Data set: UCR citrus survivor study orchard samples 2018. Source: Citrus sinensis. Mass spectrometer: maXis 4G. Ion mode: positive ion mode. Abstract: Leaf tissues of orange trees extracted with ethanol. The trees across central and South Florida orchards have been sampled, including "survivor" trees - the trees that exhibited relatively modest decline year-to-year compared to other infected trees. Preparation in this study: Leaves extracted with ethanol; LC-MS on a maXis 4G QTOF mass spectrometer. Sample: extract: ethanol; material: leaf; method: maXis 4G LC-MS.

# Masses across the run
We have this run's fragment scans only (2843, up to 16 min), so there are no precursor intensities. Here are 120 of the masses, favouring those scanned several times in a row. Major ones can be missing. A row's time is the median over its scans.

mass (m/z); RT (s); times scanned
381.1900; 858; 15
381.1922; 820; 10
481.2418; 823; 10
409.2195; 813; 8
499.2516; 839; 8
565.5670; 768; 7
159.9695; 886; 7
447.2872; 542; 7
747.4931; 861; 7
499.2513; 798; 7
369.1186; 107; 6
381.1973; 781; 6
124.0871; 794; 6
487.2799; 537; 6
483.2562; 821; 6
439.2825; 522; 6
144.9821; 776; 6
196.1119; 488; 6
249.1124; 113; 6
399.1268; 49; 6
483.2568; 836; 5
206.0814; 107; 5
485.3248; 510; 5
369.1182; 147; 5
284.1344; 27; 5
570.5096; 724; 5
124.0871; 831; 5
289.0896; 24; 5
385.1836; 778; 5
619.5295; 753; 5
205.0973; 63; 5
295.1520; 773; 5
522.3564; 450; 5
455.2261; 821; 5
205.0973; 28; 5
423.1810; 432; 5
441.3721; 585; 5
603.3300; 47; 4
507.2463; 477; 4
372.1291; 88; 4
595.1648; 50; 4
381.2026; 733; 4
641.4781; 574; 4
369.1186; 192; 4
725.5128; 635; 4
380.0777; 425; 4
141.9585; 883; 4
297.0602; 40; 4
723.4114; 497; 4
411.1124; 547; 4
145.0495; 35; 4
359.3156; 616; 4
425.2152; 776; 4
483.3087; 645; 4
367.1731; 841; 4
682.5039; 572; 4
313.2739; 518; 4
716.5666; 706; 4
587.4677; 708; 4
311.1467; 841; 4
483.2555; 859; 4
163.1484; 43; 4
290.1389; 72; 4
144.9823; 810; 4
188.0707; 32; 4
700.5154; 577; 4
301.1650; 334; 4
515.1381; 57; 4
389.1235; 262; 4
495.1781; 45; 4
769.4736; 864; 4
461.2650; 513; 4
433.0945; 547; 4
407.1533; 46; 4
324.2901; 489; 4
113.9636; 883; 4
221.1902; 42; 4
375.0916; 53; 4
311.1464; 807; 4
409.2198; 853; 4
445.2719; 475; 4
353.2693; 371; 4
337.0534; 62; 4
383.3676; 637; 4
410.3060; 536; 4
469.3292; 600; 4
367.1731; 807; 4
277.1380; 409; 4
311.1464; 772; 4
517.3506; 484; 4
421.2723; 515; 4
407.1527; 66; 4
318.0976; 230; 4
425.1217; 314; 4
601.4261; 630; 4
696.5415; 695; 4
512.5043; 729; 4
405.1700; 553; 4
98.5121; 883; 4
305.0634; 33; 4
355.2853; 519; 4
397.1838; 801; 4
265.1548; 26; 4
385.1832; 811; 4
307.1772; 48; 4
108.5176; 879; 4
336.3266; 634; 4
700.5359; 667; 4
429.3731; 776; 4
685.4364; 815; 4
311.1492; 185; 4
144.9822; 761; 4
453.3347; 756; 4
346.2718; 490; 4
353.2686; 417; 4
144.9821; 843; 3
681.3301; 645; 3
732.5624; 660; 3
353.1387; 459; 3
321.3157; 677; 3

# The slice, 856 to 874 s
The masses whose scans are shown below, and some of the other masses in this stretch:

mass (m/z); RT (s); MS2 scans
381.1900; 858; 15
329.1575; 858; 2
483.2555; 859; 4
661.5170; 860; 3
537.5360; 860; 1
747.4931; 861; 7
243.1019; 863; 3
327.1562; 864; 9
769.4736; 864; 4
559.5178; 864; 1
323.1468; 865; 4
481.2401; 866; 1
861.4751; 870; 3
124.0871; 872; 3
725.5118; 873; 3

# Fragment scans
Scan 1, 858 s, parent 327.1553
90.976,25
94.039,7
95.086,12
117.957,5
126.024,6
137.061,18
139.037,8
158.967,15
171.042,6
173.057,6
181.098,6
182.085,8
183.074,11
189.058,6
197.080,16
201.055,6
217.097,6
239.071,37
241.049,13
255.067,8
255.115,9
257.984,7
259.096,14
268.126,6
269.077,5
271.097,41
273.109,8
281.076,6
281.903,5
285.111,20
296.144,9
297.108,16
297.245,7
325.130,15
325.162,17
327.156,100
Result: Tentative composition C18H24NaO4+. This scan alone may not settle the call.

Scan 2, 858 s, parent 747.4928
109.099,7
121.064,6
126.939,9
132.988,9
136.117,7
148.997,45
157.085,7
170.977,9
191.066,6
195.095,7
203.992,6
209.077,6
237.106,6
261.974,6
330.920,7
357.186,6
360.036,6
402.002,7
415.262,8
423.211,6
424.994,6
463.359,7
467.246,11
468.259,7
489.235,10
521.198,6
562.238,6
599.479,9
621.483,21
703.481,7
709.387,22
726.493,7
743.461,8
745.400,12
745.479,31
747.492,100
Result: The ion is C41H73NaO8P+. This scan alone may not settle the call.

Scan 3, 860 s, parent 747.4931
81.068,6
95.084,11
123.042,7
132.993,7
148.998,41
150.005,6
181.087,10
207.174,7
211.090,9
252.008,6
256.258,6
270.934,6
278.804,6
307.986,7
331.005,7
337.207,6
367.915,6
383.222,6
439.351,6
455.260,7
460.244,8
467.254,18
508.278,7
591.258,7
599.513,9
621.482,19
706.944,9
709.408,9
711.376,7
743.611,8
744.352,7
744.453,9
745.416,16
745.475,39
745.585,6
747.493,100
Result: The ion is C41H73NaO8P+. This scan alone may not settle the call.

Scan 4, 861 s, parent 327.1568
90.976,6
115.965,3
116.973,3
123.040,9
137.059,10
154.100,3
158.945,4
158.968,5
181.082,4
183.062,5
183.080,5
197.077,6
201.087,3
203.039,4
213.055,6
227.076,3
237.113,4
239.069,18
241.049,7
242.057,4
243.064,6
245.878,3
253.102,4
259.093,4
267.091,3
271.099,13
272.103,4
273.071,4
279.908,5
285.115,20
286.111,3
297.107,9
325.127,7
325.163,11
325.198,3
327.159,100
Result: Mass differences fit C5H8 to 259.093.

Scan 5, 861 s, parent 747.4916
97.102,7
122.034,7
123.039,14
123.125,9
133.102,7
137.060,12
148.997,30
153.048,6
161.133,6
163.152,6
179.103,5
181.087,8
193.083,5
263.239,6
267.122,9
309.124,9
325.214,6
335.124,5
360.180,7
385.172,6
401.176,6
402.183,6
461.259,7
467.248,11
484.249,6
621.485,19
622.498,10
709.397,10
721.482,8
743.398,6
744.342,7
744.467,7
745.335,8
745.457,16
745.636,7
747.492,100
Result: Tentative composition C41H73NaO8P+. This scan alone may not settle the call.

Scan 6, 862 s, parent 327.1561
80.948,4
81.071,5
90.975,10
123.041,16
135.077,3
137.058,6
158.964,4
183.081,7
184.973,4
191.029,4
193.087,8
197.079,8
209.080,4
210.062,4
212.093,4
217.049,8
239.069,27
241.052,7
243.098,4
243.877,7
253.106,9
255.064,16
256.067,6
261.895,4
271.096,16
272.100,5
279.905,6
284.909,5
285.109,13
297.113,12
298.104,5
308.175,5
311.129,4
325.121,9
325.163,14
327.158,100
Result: Tentative composition C18H24NaO4+.

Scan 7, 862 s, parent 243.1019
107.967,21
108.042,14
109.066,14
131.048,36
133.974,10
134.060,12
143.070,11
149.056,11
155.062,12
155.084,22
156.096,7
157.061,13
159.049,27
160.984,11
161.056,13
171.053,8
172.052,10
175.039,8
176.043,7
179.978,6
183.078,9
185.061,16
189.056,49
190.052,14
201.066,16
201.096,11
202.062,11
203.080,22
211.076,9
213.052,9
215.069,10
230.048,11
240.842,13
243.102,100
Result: Tentative composition C15H15O3+.

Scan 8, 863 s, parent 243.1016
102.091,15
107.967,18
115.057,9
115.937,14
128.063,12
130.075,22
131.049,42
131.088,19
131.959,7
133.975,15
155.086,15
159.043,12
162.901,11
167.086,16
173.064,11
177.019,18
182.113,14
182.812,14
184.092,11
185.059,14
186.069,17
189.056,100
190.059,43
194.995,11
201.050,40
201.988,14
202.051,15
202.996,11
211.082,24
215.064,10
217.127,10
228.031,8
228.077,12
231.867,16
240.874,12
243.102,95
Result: Tentative composition C15H15O3+.

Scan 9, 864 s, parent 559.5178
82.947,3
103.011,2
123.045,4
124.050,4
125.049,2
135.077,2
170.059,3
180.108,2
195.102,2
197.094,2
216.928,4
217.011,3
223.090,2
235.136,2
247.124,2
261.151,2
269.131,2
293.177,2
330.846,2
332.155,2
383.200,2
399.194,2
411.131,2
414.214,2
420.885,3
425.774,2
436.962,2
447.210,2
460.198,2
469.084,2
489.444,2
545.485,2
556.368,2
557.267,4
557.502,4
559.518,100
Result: Tentative composition C34H68N2NaO2+. This ion alone may not settle the call.

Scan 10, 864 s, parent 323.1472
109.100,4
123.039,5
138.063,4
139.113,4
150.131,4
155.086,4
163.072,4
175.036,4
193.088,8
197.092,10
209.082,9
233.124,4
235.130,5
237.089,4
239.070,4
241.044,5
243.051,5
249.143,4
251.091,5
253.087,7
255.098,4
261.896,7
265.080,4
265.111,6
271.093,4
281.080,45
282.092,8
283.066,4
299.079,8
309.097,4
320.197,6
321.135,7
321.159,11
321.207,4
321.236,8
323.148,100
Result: Tentative composition C15H24NaO6+. This scan alone may not settle the call.

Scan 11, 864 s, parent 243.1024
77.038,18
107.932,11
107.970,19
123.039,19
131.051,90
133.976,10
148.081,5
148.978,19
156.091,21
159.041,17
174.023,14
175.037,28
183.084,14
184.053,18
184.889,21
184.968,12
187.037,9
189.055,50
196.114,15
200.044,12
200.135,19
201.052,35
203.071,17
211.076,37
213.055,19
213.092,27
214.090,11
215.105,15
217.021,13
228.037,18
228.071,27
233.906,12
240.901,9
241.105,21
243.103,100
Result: Tentative composition C15H15O3+. Much of the strong signal is not assigned to this ion.

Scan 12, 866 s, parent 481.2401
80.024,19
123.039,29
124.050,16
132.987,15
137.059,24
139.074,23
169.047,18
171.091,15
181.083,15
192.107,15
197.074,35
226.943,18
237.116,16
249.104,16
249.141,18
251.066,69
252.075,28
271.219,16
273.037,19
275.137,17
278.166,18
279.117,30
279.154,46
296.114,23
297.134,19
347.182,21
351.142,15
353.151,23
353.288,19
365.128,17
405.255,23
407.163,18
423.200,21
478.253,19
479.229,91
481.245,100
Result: Low-mass fragments fit 124.050 C5H6N3O+, 80.024 C3H2N3+.

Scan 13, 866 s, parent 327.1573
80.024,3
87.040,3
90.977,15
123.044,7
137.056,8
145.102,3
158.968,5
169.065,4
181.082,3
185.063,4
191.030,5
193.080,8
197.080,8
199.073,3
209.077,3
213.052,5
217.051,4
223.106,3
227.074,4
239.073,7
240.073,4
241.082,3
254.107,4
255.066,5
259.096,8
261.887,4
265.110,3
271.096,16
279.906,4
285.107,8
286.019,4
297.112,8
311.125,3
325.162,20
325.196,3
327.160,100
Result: Mass differences fit C4H8 to 271.096. Low-mass fragments fit 80.024 C3H2N3+.

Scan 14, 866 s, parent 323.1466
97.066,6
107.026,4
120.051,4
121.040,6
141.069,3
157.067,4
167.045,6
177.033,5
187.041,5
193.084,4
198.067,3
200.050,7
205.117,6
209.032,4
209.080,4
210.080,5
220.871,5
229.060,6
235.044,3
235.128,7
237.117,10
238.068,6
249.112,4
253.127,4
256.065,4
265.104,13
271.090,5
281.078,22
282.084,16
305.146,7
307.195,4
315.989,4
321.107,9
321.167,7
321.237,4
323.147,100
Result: Tentative composition C15H24NaO6+. This scan alone may not settle the call.

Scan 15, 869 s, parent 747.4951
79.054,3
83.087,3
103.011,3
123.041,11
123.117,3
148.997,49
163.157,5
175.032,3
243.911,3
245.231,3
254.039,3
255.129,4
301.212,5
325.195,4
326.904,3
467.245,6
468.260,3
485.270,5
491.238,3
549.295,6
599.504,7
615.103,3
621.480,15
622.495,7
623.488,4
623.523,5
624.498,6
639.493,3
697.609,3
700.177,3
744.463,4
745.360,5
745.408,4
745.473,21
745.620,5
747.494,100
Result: C41H73NaO8P+; most likely C41H73O8P as [M+Na]+. No structure assigned. Class: Glycerophospholipids.
Candidates for C41H73O8P [M+Na]+, with the chance of each: CCCCCC=CCC=CCC=CCC=CCCCC(=O)OC(COC(=O)CCCCCCCCCCCCCCC)COP(=O)(O)OCC, p=37%; CCC=CCC=CCC=CCC=CCCC(=O)OC(COC(=O)CCCCCCCCCCCCCCCCCCC)COP(=O)(O)OCC, p=12%; not listed, p=51%
Peak formulas, by exact mass: 79.054 C6H7+; 123.041 C5H8NaO2+; 123.117 C9H15+; 148.997 C2H7NaO4P+; 325.195 C25H25+; 549.295 C28H47NaO7P+ (loss of C13H26O); 599.504 C39H67O4+ (loss of C2H6NaO4P); 639.493 C39H68NaO5+ (loss of C2H5O3P); 747.494 C41H73NaO8P+ (precursor)

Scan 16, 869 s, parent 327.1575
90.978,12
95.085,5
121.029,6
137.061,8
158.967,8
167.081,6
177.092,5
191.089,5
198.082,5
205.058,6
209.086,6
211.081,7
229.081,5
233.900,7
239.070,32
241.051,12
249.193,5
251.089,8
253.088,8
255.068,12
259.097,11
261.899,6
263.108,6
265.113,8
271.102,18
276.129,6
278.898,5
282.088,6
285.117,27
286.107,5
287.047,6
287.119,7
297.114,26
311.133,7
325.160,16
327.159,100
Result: The ion is C20H23O4+. This scan alone may not settle the call.

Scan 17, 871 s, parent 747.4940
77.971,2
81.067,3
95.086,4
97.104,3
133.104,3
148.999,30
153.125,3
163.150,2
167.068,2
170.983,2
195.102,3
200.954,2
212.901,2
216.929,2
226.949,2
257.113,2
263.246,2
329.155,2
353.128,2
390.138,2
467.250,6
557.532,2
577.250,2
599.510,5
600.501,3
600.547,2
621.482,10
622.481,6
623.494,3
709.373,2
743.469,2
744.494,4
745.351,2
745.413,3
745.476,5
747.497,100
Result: C41H73NaO8P+; most likely C41H73O8P as [M+Na]+. No structure assigned.

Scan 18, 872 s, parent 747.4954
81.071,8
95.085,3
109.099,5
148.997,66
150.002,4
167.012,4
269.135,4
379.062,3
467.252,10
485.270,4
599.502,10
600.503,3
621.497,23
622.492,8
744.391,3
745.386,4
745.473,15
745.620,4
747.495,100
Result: C41H73NaO8P+; most likely C41H73O8P as [M+Na]+. No structure assigned. Class: Glycerophospholipids.
Peak formulas, by exact mass: 81.071 C6H9+; 95.085 C7H11+; 148.997 C2H7NaO4P+; 269.135 C12H22NaO5+; 467.252 C23H41NaO6P+; 747.495 C41H73NaO8P+ (precursor)

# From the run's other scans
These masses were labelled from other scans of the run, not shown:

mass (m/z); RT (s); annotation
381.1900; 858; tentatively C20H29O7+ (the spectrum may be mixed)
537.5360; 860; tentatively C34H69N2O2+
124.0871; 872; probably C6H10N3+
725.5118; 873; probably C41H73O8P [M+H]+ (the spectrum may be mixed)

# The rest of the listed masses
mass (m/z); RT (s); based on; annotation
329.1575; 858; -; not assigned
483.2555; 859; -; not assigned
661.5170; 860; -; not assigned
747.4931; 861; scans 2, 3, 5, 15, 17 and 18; probably C41H73O8P [M+Na]+
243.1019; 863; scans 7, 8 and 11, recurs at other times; tentatively C15H15O3+ (perhaps background, or a peak's tail)
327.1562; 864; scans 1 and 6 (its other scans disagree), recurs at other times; tentatively C18H24NaO4+ (perhaps background, or a peak's tail)
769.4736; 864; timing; probably [M+2Na-H]+ of the molecule that gives 747.4931 (C41H73O8P)
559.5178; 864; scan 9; tentatively C34H68N2NaO2+
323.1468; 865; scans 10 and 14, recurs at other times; tentatively C15H24NaO6+ (perhaps background, or a peak's tail)
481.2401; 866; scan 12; not assigned
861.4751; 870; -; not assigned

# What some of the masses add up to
- At 861 s, 2 masses probably come from one molecule, C41H73O8P: 747.4931 [M+Na]+ and 769.4736 [M+2Na-H]+.